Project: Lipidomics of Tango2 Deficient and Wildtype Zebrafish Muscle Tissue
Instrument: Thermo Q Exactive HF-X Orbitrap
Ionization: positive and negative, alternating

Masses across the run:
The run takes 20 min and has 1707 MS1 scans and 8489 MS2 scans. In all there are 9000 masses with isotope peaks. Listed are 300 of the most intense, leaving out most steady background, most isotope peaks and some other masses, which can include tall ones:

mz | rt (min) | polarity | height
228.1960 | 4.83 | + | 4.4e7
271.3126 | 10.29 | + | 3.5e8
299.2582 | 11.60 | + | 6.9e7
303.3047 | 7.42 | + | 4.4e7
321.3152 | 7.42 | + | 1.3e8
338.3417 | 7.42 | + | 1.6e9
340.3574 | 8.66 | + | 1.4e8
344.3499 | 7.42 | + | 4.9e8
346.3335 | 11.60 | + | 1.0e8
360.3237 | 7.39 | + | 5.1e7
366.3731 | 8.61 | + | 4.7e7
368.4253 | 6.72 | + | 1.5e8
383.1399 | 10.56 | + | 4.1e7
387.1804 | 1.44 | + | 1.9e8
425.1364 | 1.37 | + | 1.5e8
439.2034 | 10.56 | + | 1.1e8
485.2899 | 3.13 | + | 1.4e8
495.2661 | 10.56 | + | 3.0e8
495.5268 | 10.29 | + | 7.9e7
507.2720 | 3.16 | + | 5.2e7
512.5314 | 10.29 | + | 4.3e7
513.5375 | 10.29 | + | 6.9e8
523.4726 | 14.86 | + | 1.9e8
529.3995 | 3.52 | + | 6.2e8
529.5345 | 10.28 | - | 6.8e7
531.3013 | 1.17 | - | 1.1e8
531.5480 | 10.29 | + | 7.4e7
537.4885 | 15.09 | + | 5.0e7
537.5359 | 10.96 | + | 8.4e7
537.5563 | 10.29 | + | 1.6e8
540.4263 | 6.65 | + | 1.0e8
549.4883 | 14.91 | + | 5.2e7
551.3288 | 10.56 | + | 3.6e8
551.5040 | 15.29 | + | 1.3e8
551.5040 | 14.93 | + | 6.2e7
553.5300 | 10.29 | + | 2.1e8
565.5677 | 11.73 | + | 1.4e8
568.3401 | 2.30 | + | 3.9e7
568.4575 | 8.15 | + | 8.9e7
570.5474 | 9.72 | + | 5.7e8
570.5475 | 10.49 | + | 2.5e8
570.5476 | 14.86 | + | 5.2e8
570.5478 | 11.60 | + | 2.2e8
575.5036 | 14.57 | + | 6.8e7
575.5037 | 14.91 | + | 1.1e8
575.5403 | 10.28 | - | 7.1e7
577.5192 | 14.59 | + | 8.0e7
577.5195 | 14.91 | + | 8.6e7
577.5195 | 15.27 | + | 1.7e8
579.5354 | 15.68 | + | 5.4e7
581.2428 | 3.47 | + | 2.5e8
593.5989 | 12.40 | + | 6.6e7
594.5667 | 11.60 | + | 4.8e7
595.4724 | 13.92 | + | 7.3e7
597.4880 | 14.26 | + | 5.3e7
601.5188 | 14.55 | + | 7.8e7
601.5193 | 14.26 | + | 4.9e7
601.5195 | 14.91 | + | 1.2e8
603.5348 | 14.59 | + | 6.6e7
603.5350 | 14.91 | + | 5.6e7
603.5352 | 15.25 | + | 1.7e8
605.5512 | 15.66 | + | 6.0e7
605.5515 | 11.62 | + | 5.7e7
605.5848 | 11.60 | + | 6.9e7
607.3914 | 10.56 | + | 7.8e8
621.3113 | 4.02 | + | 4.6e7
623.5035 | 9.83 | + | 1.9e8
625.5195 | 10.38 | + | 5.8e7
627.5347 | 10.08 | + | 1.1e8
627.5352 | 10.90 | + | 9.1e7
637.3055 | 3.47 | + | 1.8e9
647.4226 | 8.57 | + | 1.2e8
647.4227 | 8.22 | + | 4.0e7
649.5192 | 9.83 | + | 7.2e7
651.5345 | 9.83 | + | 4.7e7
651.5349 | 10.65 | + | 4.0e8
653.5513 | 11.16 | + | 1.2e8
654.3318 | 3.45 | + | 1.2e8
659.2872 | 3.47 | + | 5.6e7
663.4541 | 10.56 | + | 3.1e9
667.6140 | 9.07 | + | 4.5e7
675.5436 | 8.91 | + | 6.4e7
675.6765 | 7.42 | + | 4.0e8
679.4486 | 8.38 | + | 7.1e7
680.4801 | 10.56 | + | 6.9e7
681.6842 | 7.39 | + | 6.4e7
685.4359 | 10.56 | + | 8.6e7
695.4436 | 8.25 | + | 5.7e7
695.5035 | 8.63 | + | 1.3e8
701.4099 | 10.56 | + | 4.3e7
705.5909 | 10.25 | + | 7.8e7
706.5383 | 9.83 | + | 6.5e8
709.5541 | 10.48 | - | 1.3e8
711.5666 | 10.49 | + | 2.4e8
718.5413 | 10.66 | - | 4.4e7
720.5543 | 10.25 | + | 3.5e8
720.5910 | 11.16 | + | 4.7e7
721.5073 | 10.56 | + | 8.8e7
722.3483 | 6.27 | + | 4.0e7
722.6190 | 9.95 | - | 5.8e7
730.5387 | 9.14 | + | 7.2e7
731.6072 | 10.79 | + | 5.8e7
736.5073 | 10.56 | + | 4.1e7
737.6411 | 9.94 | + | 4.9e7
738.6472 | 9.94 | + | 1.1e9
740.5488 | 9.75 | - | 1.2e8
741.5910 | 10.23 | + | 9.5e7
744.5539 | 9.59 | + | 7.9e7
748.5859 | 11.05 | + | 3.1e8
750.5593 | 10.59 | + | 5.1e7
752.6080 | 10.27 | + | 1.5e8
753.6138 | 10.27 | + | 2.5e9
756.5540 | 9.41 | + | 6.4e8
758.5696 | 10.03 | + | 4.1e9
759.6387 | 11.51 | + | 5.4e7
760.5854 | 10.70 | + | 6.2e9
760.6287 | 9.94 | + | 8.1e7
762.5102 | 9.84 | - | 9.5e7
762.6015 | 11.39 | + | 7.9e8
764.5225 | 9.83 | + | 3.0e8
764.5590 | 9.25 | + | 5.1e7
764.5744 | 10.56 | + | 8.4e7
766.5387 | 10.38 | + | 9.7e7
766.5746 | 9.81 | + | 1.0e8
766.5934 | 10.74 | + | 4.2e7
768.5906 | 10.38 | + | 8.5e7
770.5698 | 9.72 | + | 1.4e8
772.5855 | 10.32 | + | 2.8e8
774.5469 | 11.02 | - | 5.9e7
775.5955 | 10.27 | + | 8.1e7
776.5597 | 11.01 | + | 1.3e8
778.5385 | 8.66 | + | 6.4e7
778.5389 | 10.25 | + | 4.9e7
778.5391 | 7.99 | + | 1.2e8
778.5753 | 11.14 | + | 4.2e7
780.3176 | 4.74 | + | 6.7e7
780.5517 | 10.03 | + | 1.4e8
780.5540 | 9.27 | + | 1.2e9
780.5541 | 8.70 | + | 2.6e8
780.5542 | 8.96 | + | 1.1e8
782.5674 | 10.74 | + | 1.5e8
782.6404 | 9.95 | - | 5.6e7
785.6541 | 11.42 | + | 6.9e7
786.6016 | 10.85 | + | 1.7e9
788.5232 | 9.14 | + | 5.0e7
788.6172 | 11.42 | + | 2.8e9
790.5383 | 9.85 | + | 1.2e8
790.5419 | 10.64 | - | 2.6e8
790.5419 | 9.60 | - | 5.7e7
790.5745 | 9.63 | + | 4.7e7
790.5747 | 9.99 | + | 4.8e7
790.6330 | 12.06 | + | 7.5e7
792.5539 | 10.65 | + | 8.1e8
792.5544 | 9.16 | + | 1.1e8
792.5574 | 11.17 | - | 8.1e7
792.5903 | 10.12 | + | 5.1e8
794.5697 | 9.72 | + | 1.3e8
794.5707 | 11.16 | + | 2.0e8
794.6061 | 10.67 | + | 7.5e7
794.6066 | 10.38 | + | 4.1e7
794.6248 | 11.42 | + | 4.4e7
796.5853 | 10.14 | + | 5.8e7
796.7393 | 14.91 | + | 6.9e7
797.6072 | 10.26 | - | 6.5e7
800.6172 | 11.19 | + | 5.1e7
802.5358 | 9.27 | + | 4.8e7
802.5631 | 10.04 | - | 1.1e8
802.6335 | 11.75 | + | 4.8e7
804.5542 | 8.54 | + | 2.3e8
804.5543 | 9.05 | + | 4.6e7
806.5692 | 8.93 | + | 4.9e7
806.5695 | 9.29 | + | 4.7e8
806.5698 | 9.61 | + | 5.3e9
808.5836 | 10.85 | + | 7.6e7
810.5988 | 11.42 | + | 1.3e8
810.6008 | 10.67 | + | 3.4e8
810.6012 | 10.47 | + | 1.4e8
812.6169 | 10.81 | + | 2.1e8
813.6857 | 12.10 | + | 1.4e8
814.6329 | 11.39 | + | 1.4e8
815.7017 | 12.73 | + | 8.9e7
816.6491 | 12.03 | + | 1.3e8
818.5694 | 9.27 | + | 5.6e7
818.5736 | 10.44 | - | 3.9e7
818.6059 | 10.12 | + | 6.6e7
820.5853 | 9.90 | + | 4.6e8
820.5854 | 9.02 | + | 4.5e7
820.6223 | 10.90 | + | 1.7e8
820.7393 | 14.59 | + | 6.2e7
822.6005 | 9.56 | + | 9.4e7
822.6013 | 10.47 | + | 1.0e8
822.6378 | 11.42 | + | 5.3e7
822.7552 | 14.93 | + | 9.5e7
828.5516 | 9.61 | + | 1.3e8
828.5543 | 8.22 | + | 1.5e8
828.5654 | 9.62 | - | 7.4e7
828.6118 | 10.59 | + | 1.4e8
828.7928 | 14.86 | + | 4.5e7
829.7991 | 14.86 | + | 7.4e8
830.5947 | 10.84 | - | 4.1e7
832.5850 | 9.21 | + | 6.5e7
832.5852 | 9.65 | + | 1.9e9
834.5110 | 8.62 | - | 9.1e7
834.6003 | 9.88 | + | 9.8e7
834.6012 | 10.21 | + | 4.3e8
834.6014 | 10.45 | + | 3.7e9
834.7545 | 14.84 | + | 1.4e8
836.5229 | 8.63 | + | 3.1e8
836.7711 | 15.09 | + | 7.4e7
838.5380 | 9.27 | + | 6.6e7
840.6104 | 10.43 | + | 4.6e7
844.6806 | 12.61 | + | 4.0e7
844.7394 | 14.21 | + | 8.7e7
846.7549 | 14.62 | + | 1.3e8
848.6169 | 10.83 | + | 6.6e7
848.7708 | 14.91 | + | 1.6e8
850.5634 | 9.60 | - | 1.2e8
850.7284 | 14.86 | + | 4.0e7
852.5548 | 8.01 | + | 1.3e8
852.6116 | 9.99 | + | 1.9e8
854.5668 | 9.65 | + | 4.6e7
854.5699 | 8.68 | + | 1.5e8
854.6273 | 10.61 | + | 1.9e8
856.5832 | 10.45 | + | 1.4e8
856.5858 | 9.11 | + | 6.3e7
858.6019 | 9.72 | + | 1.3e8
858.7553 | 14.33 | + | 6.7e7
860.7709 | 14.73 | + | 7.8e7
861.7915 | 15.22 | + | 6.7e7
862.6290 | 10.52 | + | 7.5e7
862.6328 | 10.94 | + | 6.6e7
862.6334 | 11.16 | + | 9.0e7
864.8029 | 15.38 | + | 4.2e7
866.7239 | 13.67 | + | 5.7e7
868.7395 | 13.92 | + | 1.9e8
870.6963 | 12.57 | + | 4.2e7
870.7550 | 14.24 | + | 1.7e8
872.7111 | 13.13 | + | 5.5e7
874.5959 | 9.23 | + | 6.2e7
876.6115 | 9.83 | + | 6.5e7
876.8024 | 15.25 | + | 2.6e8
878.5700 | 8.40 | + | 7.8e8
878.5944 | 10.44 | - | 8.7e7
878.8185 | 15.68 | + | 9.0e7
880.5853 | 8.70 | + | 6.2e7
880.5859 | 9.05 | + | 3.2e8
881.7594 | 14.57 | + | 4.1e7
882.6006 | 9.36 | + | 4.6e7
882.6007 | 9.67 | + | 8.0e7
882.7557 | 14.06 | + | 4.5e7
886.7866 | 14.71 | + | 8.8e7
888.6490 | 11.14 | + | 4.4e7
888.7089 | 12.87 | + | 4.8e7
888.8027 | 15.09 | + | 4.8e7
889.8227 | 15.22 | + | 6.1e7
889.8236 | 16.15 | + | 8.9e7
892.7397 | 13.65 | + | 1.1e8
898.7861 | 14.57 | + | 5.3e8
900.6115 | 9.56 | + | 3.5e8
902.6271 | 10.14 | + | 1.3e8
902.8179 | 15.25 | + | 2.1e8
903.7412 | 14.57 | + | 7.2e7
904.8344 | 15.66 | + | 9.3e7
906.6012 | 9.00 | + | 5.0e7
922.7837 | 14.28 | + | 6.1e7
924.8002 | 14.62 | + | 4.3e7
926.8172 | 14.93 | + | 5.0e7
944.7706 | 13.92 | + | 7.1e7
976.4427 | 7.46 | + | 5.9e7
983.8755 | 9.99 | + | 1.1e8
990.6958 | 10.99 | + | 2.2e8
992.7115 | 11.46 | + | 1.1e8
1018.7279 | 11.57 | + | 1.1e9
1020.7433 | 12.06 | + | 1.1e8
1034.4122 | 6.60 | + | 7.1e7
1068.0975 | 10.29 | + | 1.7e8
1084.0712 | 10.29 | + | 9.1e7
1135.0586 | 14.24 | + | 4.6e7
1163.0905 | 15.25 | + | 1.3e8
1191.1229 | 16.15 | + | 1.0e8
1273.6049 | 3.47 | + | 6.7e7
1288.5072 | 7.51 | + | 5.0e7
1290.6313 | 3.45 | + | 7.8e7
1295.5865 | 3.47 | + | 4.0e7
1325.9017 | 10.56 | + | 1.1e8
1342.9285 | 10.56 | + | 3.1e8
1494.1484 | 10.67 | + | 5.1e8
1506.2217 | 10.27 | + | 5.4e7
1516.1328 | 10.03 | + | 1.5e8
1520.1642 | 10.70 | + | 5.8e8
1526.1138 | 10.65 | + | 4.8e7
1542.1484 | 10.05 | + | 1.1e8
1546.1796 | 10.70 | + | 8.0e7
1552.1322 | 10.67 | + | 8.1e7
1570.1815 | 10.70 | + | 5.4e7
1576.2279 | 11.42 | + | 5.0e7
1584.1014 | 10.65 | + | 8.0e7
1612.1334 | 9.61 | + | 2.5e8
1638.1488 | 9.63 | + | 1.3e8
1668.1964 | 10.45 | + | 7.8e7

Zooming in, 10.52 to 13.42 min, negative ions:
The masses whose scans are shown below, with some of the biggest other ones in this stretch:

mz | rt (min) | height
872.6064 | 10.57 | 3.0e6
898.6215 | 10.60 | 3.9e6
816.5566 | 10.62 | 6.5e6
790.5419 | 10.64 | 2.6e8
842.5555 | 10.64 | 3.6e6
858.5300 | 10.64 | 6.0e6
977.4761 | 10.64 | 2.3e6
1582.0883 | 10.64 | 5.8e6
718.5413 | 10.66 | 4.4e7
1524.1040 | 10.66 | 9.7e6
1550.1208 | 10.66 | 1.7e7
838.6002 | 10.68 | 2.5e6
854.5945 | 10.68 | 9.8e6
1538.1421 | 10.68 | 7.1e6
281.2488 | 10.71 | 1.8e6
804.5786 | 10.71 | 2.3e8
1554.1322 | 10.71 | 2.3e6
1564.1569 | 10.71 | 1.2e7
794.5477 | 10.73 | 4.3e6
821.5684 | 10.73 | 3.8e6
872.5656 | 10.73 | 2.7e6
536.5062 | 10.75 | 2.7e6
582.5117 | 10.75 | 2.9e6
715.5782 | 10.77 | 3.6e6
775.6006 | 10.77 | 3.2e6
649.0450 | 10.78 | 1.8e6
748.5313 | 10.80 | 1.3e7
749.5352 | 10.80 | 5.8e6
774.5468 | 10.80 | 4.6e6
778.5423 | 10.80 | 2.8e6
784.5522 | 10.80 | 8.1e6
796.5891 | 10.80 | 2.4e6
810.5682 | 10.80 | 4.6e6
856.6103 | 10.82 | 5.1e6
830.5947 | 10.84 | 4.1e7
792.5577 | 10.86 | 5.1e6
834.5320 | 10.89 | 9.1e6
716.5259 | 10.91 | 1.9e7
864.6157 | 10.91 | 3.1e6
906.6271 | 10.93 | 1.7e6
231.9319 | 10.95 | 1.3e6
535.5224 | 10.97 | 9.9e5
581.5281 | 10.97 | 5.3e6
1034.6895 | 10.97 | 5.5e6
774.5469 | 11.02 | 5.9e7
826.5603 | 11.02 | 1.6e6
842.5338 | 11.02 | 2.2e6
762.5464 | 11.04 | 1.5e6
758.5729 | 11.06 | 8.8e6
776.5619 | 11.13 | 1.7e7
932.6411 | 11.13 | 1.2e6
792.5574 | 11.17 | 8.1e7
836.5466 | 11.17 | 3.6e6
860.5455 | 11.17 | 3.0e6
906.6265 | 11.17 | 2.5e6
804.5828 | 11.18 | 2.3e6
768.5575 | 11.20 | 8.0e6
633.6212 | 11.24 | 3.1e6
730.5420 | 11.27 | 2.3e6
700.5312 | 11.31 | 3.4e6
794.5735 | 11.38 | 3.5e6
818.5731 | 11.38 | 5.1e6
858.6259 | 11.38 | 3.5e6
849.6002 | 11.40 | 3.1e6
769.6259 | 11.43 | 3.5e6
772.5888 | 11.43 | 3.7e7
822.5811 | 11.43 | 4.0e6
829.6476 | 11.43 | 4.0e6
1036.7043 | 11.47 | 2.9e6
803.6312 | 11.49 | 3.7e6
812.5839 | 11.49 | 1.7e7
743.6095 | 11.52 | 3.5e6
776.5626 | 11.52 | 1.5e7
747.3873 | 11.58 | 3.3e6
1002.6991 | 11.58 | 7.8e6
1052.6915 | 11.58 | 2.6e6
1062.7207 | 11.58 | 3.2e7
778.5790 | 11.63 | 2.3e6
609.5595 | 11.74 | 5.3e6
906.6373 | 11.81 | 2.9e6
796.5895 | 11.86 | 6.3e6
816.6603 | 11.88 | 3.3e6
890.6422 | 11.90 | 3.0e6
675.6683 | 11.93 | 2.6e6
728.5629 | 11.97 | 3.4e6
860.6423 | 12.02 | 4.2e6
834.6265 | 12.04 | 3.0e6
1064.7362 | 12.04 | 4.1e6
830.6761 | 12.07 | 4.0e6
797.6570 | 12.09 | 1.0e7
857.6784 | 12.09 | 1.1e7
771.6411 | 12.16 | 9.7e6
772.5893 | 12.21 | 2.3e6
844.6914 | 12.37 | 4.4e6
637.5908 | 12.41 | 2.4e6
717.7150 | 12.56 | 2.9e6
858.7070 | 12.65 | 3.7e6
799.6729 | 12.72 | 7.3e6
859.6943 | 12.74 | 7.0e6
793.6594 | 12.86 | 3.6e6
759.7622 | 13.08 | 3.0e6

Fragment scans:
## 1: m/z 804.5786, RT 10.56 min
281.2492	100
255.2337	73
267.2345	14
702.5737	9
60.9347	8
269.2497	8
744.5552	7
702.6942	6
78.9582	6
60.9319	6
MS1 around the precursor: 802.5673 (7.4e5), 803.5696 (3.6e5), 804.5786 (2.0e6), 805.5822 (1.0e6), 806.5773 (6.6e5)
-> Fragments are those of a phosphatidylcholine. Mass fits PC 16:0_18:1, C42H82NO8P, as [M+HCOO]-.
Peak formulas, by exact mass:
  255.2337 C16H31O2-
  267.2345 C17H31O2-
  269.2497 C17H33O2-
  281.2492 C18H33O2-
  702.5737 C43H76NO6-
  744.5552 C41H79NO8P- (C2H4O2 lost)

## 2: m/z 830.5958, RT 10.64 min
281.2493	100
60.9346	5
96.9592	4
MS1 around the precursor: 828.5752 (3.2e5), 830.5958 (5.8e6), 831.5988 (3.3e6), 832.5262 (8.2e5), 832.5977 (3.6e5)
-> [M+HCOO]- of PC 18:1_18:1, C44H84NO8P (rule-based lipid annotation). Chain lengths come from the fragments; sn-positions and double-bond positions are open.
Peak formulas, by exact mass:
  281.2493 C18H33O2-

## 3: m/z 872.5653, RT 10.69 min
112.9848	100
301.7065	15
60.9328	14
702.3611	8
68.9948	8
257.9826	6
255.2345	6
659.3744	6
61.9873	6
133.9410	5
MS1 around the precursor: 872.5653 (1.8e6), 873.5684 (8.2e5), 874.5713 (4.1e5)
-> Elutes with scan 1, and the two masses fit one molecule, C42H82NO8P, as [M+HCOO]- there and [M+HCOO+HCOONa]- here. That would make the ion C44H84NNaO12P-.

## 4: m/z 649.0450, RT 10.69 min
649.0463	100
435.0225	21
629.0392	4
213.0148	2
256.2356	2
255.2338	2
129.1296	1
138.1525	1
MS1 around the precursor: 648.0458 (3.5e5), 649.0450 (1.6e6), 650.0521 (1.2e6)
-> Neutral losses: HF to 629.0392. Fragments with one fitting formula: 129.1296 C8H17O-. Formula: undetermined. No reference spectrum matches.

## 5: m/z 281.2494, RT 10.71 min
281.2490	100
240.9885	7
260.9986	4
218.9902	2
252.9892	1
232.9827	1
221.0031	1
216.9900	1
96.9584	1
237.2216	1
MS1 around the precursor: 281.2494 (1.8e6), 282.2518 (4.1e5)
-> Elutes with scan 1, whose fragments include this mass, so it may be a piece broken off in the ion source. Without that clue: Best ion formula, uncertain: C18H33O2-. Possibly formed in the source.

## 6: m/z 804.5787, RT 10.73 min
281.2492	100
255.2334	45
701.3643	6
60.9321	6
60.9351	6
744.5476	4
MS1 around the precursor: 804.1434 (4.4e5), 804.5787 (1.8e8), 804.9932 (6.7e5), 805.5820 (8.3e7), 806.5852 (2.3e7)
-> Probably PC 34:1, C42H82NO8P, as [M+HCOO]-. (p = 0.88).
Peak formulas, by exact mass:
  255.2334 C16H31O2-
  281.2492 C18H33O2-

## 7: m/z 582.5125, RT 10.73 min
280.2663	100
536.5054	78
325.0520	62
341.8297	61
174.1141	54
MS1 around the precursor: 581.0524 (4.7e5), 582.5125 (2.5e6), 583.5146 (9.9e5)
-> Best ion formula, uncertain: C35H68NO5-. (p = 0.53).
Peak formulas, by exact mass:
  174.1141 C8H16NO3-
  280.2663 C18H34NO-
  536.5054 C34H66NO3- (CH2O2 lost)

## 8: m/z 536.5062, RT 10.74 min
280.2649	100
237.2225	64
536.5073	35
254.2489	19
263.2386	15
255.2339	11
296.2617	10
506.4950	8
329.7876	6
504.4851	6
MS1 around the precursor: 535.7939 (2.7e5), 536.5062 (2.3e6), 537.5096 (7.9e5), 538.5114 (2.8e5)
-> Elutes with scan 7, which has this ion among its fragments, so it may be a piece formed before the scan. Going by this scan only: C34H67NO3, seen as [M-H]-: Cer 34:1;O2. Belongs to ceramide.
Peak formulas, by exact mass:
  237.2225 C16H29O-
  255.2339 C16H31O2-
  263.2386 C18H31O-
  280.2649 C18H34NO-
  296.2617 C18H34NO2-
  506.4950 C33H64NO2- (CH2O lost)
  536.5073 C34H66NO3- precursor

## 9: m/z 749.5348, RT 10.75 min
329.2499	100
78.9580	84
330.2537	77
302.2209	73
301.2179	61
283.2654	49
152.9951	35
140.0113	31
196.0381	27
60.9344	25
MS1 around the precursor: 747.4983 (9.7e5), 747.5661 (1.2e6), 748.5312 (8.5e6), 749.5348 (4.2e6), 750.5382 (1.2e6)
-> Best ion formula, uncertain: C43H75NO7P-. The selected precursor is its M+1 isotope peak.

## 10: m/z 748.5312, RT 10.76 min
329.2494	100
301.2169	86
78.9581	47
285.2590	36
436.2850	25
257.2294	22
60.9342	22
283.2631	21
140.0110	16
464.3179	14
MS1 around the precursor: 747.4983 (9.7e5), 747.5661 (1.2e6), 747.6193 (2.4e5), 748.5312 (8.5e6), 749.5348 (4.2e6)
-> Ion formula C43H75NO7P-; adduct and structure open. A better scan would help confirm this.

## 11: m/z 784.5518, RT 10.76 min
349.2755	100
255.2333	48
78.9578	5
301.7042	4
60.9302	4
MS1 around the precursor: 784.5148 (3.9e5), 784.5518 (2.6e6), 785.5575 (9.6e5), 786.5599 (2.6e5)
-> A weak lead: PE 38:3;O, C43H80NO9P, [M-H]-. (p = 0.54).
Peak formulas, by exact mass:
  255.2333 C16H31O2-
  349.2755 C22H37O3-

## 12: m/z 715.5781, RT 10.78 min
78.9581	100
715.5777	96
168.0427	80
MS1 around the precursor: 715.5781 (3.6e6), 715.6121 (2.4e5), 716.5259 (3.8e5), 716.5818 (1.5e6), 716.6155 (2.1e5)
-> Best ion formula, uncertain: C40H80N2O6P-. This ion alone may not settle the call.

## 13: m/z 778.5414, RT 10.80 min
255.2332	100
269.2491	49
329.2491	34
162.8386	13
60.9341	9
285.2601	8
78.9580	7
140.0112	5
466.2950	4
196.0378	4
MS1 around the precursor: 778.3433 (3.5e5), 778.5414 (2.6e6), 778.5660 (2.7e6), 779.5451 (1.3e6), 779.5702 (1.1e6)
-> Likely formula C44H78NO8P ([M-H]-, ion C44H77NO8P-). (p = 0.96) Likely class: Glycerophospholipids. The spectrum may be mixed.
Peak formulas, by exact mass:
  255.2332 C16H31O2-
  269.2491 C17H33O2-
  285.2601 C21H33-
  329.2491 C22H33O2-
  466.2950 C22H45NO7P-
Candidates for C44H78NO8P [M-H]-, with the chance of each:
  PE-NMe(16:0/22:5(4Z,7Z,10Z,13Z,16Z)), CCCCCC=CCC=CCC=CCC=CCC=CCCC(=O)OC(COC(=O)CCCCCCCCCCCCCCC)COP(=O)(O)OCCNC, p=0.11
  PE-NMe(22:5(4Z,7Z,10Z,13Z,16Z)/16:0), CCCCCC=CCC=CCC=CCC=CCC=CCCC(=O)OCC(COP(=O)(O)OCCNC)OC(=O)CCCCCCCCCCCCCCC, p=0.07
  not listed, p=0.82

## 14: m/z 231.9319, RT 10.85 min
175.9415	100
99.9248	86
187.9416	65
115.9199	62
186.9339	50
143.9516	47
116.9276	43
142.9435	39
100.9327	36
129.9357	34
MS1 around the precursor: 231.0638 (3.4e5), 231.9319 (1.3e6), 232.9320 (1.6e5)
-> Likely inorganic or metal-containing ion. (p = 0.80)

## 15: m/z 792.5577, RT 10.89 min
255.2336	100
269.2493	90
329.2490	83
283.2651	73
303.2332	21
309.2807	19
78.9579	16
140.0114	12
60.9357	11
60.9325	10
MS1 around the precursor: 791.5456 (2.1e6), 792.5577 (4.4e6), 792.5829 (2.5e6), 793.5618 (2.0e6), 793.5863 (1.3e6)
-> phosphatidylethanolamine; PE 18:0_22:5; C45H80NO8P; [M-H]-.
Peak formulas, by exact mass:
  140.0114 C6H4O4-•
  255.2336 C16H31O2-
  269.2493 C17H33O2-
  283.2651 C18H35O2-
  303.2332 C20H31O2-
  309.2807 C20H37O2-
  329.2490 C22H33O2-

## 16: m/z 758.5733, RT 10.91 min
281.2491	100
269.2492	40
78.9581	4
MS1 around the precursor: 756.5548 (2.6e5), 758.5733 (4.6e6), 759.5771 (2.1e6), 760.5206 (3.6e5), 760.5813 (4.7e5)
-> Likely formula C42H82NO8P ([M-H]-, ion C42H81NO8P-). (p = 0.99). Likely class: Glycerophospholipids.
Peak formulas, by exact mass:
  269.2492 C17H33O2-
  281.2491 C18H33O2-

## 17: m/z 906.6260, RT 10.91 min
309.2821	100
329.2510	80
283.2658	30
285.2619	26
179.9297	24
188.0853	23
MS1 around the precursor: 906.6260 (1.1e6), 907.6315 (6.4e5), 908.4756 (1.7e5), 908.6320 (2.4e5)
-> [M+HCOO]- of PC 42:6, C50H88NO8P. A better scan would help confirm this. (p = 0.90).
Peak formulas, by exact mass:
  283.2658 C18H35O2-
  309.2821 C20H37O2-
  329.2510 C22H33O2-

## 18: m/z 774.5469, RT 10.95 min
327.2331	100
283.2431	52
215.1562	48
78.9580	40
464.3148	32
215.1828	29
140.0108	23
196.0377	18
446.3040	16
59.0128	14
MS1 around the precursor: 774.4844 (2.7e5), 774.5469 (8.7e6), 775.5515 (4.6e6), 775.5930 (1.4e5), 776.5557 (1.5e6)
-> Likely formula C45H78NO7P ([M-H]-, ion C45H77NO7P-).

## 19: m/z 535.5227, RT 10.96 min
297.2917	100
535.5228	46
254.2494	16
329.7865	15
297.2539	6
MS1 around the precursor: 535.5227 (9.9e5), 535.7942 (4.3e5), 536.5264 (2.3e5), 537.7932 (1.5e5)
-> Tentative formulas, best first: C34H67N2O2- 0.30. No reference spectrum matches.

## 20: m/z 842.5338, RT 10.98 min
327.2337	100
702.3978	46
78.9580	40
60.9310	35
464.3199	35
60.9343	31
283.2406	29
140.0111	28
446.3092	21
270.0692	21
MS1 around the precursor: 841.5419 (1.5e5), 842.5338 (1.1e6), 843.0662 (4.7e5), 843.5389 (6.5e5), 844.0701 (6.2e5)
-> Comes out with scan 18, and the two masses fit one molecule, C45H78NO7P, as [M-H]- there and [M-H+HCOONa]- here. The ion is then C46H78NNaO9P-.

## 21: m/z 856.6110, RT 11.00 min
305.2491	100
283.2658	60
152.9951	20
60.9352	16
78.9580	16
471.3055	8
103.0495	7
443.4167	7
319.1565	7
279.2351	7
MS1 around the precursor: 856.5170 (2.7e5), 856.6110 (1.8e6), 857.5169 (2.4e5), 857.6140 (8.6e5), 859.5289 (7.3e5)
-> Likely formula C46H86NO8P ([M+HCOO]-, ion C47H87NO10P-). (p = 0.93). Likely class: Glycerophospholipids.
Peak formulas, by exact mass:
  279.2351 C18H31O2-
  283.2658 C18H35O2-
  305.2491 C20H33O2-
  319.1565 C18H23O5-

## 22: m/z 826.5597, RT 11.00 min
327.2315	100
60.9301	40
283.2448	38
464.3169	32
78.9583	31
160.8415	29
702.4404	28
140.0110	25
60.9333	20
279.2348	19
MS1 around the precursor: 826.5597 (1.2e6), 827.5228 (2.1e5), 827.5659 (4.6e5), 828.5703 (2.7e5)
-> Elutes with scan 16, and the two masses fit one molecule, C42H82NO8P, as [M-H]- there and [M-H+HCOONa]- here. From this scan alone: Best ion formula, uncertain: C45H81NO10P-. (p = 0.71).
Peak formulas, by exact mass:
  279.2348 C18H31O2-
  283.2448 C21H31-
  327.2315 C15H36O5P-
  464.3169 C23H47NO6P-
  702.4404 C36H65NO10P- (C9H16 lost)

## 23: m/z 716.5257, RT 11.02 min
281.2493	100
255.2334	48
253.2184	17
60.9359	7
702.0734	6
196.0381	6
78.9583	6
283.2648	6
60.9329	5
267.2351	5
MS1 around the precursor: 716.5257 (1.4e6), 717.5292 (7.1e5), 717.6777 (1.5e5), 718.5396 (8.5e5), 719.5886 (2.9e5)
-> Lipid: PE 16:0_18:1 (C39H76NO8P, [M-H]-).
Peak formulas, by exact mass:
  196.0381 C5H11NO5P-
  253.2184 C16H29O2-
  255.2334 C16H31O2-
  267.2351 C17H31O2-
  281.2493 C18H33O2-
  283.2648 C18H35O2-

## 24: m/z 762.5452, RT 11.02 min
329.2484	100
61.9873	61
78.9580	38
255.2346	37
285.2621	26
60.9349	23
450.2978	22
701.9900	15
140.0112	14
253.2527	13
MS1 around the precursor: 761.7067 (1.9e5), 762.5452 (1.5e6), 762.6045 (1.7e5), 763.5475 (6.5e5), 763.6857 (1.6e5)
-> Ion formula C44H77NO7P-; adduct and structure open. A better scan would help confirm this.

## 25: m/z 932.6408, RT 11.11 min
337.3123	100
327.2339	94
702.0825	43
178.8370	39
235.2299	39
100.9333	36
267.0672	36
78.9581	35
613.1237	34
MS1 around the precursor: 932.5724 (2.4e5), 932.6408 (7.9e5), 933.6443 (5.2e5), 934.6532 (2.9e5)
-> Probably PC 44:7, C52H90NO8P, as [M+HCOO]-. (p = 0.72).
Peak formulas, by exact mass:
  267.0672 C16H11O4-
  327.2339 C22H31O2-
  337.3123 C22H41O2-

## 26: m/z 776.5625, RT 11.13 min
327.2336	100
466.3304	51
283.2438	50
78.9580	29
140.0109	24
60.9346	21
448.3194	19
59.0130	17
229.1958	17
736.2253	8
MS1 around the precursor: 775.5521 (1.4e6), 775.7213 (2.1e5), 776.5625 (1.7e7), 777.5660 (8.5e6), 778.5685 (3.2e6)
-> Likely formula C45H80NO7P ([M-H]-, ion C45H79NO7P-). (p = 0.89). Likely class: Glycerophospholipids. A better scan would help confirm this.
Peak formulas, by exact mass:
  283.2438 C21H31-
  327.2336 C22H31O2-
  466.3304 C23H49NO6P-

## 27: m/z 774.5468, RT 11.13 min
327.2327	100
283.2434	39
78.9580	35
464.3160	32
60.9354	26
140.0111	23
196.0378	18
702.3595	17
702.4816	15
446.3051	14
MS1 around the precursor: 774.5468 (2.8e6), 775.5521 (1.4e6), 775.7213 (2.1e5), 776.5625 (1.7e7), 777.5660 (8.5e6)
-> Likely formula C45H78NO7P ([M-H]-, ion C45H77NO7P-). (p = 0.97). Likely class: Glycerophospholipids.
Peak formulas, by exact mass:
  283.2434 C21H31-
  327.2327 C15H36O5P-
  446.3051 C23H45NO5P-
  464.3160 C23H47NO6P-
  702.4816 C45H67O4P-•

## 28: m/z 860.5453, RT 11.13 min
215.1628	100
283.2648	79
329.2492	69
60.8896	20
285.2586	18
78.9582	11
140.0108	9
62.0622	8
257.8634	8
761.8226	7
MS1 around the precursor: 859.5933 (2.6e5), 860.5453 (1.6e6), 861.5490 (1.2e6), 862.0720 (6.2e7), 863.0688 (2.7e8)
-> Ion formula C46H80NNaO10P-; adduct and structure open. (p = 0.93). Likely class: Glycerophospholipids. This ion alone may not settle the call.
Peak formulas, by exact mass:
  62.0622 C2H8NO-
  283.2648 C18H35O2-
  329.2492 C22H33O2-

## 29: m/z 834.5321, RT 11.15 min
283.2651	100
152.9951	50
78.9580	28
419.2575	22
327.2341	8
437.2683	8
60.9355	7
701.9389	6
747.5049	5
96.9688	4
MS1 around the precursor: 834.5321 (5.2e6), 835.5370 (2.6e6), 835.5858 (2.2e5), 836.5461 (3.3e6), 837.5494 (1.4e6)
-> Likely formula C46H78NO10P ([M-H]-, ion C46H77NO10P-). (p = 0.98). Likely class: Glycerophospholipids.
Peak formulas, by exact mass:
  283.2651 C18H35O2-
  327.2341 C22H31O2-
  419.2575 C21H40O6P-
  437.2683 C21H42O7P-

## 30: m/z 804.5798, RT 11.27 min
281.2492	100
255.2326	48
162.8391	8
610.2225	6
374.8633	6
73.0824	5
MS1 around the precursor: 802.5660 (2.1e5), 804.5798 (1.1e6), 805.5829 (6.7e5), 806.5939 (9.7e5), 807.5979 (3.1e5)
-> Ion formula C43H83NO10P-; adduct and structure open. (p = 0.96). Likely class: Glycerophospholipids. A better scan would help confirm this.
Peak formulas, by exact mass:
  281.2492 C18H33O2-

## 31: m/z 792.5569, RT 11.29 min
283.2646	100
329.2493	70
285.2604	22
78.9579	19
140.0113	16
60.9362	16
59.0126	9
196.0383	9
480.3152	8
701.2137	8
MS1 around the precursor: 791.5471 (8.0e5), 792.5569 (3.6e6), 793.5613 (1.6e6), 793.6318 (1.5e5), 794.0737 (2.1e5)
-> phosphatidylethanolamine; PE 18:0_22:5; C45H80NO8P; [M-H]-.
Peak formulas, by exact mass:
  140.0113 C6H4O4-•
  196.0383 C5H11NO5P-
  283.2646 C18H35O2-
  285.2604 C21H33-
  329.2493 C22H33O2-

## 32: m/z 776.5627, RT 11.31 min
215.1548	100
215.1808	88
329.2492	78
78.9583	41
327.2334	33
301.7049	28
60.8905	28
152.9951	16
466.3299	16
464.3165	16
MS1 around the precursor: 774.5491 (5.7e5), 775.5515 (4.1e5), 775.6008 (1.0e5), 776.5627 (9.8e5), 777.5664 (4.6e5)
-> Ion formula C45H79NO7P-; adduct and structure open. A better scan would help confirm this.

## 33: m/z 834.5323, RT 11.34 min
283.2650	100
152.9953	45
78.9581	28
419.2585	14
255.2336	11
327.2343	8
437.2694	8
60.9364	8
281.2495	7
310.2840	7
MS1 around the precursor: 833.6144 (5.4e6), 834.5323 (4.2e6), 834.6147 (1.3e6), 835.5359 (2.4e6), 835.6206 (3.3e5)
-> [M-H]- of PS 40:6, C46H78NO10P. A better scan would help confirm this. (p = 0.90).
Peak formulas, by exact mass:
  255.2336 C16H31O2-
  281.2495 C18H33O2-
  283.2650 C18H35O2-
  327.2343 C22H31O2-
  419.2585 C21H40O6P-
  437.2694 C21H42O7P-

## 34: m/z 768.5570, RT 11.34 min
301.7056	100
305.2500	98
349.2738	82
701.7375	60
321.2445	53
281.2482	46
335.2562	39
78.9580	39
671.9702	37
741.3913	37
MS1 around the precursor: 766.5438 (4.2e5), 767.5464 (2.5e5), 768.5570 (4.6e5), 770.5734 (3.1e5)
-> Best ion formula, uncertain: C43H79NO8P-. A better scan would help confirm this. Much of the strong signal is not assigned to this ion.

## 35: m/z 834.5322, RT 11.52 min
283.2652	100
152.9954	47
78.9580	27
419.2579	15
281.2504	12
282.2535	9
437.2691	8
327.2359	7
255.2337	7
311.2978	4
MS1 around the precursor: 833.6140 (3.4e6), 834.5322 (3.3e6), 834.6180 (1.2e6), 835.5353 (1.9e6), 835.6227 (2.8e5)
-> [M-H]- of PS 40:6, C46H78NO10P. A better scan would help confirm this. (p = 0.90).
Peak formulas, by exact mass:
  255.2337 C16H31O2-
  281.2504 C18H33O2-
  283.2652 C18H35O2-
  311.2978 C20H39O2-
  419.2579 C21H40O6P-
  437.2691 C21H42O7P-

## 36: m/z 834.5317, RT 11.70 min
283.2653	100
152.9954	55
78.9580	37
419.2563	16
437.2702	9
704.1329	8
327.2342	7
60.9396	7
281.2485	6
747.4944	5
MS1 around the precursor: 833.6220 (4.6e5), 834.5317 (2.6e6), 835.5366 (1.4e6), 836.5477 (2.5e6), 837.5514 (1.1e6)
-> Ion formula C46H77NO10P-; adduct and structure open. A better scan would help confirm this.

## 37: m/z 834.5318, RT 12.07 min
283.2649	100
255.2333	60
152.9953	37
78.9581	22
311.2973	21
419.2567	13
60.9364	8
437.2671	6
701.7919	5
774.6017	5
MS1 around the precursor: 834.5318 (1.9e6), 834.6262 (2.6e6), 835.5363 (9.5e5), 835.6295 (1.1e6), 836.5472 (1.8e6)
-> [M-H]- of PS 40:6, C46H78NO10P. A better scan would help confirm this. (p = 0.90) The spectrum may be mixed.
Peak formulas, by exact mass:
  255.2333 C16H31O2-
  283.2649 C18H35O2-
  311.2973 C20H39O2-

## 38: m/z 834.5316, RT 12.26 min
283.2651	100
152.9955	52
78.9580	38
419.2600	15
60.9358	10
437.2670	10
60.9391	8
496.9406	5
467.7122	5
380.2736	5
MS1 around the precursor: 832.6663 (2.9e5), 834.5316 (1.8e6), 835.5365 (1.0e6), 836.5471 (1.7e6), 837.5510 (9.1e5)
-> Likely formula C46H78NO10P ([M-H]-, ion C46H77NO10P-). (p = 0.84). Likely class: Glycerophospholipids. A better scan would help confirm this.
Peak formulas, by exact mass:
  283.2651 C18H35O2-

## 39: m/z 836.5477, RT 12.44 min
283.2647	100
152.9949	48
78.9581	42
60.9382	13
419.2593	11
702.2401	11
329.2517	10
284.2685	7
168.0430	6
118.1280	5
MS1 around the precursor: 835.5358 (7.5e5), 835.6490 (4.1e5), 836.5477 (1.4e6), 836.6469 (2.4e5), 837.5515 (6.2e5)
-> Ion formula C46H79NO10P-; adduct and structure open. A better scan would help confirm this.

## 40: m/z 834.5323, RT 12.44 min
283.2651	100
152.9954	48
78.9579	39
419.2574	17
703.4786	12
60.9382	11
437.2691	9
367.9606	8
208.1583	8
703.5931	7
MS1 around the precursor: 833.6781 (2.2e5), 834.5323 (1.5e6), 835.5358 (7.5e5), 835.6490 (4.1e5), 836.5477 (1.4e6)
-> Likely formula C46H78NO10P ([M-H]-, ion C46H77NO10P-). (p = 0.84). Likely class: Glycerophospholipids. A better scan would help confirm this.
Peak formulas, by exact mass:
  283.2651 C18H35O2-
  419.2574 C21H40O6P-
  437.2691 C21H42O7P-
  703.4786 C44H66NO4P-•

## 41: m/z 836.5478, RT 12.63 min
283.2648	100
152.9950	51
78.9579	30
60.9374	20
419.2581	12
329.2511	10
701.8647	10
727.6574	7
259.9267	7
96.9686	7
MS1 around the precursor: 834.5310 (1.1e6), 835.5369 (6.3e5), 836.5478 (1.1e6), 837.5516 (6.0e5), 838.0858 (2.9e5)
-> Best ion formula, uncertain: C46H79NO10P-. (p = 0.75). Likely class: Glycerophospholipids. A better scan would help confirm this.
Peak formulas, by exact mass:
  283.2648 C18H35O2-
  329.2511 C22H33O2-
  419.2581 C21H40O6P-

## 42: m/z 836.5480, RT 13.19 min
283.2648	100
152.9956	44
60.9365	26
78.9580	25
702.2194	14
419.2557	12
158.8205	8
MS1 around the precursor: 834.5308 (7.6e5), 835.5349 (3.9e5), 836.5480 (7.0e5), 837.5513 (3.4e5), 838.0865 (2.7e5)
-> Likely formula C46H80NO10P ([M-H]-, ion C46H79NO10P-). (p = 0.88). Likely class: Glycerophospholipids. A better scan would help confirm this.
Peak formulas, by exact mass:
  152.9956 C3H6O5P-
  283.2648 C18H35O2-

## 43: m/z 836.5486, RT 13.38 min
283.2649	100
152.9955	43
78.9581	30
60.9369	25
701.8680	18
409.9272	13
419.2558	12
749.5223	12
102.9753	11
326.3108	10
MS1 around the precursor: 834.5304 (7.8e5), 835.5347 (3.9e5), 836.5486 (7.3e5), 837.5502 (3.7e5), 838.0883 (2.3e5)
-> Likely formula C46H80NO10P ([M-H]-, ion C46H79NO10P-).

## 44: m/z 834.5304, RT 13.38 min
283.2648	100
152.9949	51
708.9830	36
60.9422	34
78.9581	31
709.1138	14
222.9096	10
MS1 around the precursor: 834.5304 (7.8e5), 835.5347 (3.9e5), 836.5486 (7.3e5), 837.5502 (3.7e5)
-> Best ion formula, uncertain: C46H77NO10P-. A better scan would help confirm this.

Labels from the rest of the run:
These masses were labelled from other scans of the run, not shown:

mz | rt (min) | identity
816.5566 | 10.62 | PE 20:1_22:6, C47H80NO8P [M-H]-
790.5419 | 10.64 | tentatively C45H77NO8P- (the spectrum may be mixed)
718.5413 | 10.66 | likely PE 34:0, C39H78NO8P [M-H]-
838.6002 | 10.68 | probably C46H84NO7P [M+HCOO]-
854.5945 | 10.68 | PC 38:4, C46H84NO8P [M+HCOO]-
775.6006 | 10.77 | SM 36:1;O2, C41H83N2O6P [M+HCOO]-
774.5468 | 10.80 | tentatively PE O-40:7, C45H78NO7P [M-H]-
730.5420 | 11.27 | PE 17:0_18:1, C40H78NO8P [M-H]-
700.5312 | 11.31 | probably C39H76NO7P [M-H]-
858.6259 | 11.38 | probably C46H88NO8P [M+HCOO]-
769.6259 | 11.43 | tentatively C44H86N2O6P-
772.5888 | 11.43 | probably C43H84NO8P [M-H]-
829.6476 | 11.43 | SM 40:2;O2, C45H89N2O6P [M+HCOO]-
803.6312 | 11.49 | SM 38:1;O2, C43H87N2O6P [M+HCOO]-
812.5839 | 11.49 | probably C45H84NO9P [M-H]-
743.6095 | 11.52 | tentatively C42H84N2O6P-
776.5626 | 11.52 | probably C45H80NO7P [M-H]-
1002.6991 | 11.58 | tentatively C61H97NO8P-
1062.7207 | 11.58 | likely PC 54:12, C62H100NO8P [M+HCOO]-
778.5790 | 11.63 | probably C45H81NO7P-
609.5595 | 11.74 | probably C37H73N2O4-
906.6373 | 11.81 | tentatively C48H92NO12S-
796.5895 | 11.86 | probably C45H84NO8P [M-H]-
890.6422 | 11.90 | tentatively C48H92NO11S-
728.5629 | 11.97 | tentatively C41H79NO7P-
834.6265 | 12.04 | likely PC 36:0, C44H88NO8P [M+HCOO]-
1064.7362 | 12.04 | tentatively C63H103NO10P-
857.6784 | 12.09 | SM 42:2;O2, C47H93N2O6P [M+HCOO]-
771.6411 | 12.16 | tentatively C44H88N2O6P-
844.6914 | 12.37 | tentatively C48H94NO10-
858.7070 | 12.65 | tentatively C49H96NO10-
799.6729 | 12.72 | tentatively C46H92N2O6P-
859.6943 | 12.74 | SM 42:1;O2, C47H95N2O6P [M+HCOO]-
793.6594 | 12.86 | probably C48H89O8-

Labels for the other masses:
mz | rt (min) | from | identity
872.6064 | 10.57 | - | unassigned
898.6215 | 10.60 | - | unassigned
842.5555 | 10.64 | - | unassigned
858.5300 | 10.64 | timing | probably [M-H+HCOONa]- of the molecule that gives 790.5419 (tentatively C45H78NO8P)
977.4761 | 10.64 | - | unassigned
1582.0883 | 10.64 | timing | probably [2M-H]- of the molecule that gives 790.5419 (tentatively C45H78NO8P)
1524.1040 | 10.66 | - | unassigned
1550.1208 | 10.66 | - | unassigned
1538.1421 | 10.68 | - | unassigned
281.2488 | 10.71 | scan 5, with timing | C18H33O2-, probably an in-source fragment of the molecule that gives 804.5786 (PC 16:0_18:1)
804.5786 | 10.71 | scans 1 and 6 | PC 16:0_18:1, C42H82NO8P [M+HCOO]-
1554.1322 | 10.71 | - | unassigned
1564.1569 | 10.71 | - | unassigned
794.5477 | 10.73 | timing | probably [M+Cl]- of the molecule that gives 804.5786 (PC 16:0_18:1)
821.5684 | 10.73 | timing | probably [M+NO3]- of the molecule that gives 804.5786 (PC 16:0_18:1)
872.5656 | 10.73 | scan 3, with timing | probably [M+HCOO+HCOONa]- of the molecule that gives 804.5786 (PC 16:0_18:1)
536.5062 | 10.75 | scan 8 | putatively Cer 34:1;O2, C34H67NO3 [M-H]-
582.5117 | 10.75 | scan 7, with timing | probably [M+HCOO]- of the molecule that gives 536.5062 (putatively Cer 34:1;O2)
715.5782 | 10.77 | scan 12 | tentatively C40H80N2O6P-
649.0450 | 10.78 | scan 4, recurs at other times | unassigned (perhaps background, or a peak's tail)
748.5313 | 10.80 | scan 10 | probably C43H75NO7P-
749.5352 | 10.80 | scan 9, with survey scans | probably an isotope peak of 748.5313
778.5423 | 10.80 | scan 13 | probably C44H78NO8P [M-H]- (the spectrum may be mixed)
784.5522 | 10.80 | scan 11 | tentatively PE 38:3;O, C43H80NO9P [M-H]-
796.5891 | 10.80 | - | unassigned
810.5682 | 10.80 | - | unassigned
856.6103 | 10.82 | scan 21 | probably C46H86NO8P [M+HCOO]-
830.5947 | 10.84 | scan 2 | PC 18:1_18:1, C44H84NO8P [M+HCOO]-
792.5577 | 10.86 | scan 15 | PE 18:0_22:5, C45H80NO8P [M-H]-
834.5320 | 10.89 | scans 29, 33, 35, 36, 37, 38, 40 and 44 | likely PS 40:6, C46H78NO10P [M-H]-
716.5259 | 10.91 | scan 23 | PE 16:0_18:1, C39H76NO8P [M-H]-
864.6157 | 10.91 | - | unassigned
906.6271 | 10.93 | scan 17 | likely PC 42:6, C50H88NO8P [M+HCOO]-
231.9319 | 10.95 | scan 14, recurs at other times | probably an inorganic or metal-containing ion (perhaps background, or a peak's tail)
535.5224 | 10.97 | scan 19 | unassigned
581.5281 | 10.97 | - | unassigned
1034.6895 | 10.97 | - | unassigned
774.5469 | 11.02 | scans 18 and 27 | probably C45H78NO7P [M-H]-
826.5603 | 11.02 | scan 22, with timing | tentatively C45H81NO10P-, though it may just be [M-H+HCOONa]- of the molecule that gives 758.5729 (C42H82NO8P)
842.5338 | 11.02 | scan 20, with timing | probably [M-H+HCOONa]- of the molecule that gives 774.5469 (C45H78NO7P)
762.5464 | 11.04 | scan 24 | probably C44H77NO7P-
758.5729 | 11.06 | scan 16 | probably C42H82NO8P [M-H]-
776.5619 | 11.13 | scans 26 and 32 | probably C45H80NO7P [M-H]-
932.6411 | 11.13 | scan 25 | likely PC 44:7, C52H90NO8P [M+HCOO]-
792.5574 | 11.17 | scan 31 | PE 18:0_22:5, C45H80NO8P [M-H]-
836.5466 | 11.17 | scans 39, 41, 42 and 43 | probably C46H80NO10P [M-H]-
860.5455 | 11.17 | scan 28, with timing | probably [M-H+HCOONa]- of the molecule that gives 792.5574 (PE 18:0_22:5)
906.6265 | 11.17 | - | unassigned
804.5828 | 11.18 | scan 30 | probably C43H83NO10P-
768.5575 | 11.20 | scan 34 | tentatively C43H79NO8P- (the spectrum may be mixed)
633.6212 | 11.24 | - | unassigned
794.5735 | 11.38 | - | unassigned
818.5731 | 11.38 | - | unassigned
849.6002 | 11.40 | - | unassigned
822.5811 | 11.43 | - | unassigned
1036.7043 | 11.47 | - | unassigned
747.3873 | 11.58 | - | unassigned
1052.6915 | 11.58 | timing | probably [M+Cl]- of the molecule that gives 1062.7207 (likely PC 54:12)
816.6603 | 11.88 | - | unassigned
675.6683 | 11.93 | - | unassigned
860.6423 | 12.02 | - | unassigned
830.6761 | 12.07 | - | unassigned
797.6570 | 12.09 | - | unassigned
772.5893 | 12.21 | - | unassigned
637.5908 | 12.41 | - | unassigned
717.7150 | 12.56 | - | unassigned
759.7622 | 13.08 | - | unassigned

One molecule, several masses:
- At 10.64 min, 3 masses probably come from one molecule, C45H78NO8P: 790.5419 [M-H]-, 858.5300 [M-H+HCOONa]- and 1582.0883 [2M-H]-.
- At 10.71 min, 5 masses probably come from one molecule, PC 16:0_18:1 (C42H82NO8P): 804.5786 [M+HCOO]-, 794.5477 [M+Cl]-, 821.5684 [M+NO3]-, 872.5656 [M+HCOO+HCOONa]- and 281.2488 fragment.
- At 10.75 min, 2 masses probably come from one molecule, putatively Cer 34:1;O2 (C34H67NO3): 536.5062 [M-H]- and 582.5117 [M+HCOO]-.
- At 11.02 min, 2 masses probably come from one molecule, C45H78NO7P: 774.5469 [M-H]- and 842.5338 [M-H+HCOONa]-.
- At 11.17 min, 2 masses probably come from one molecule, PE 18:0_22:5 (C45H80NO8P): 792.5574 [M-H]- and 860.5455 [M-H+HCOONa]-.
- At 11.58 min, 2 masses probably come from one molecule, likely PC 54:12 (C62H100NO8P): 1062.7207 [M+HCOO]- and 1052.6915 [M+Cl]-.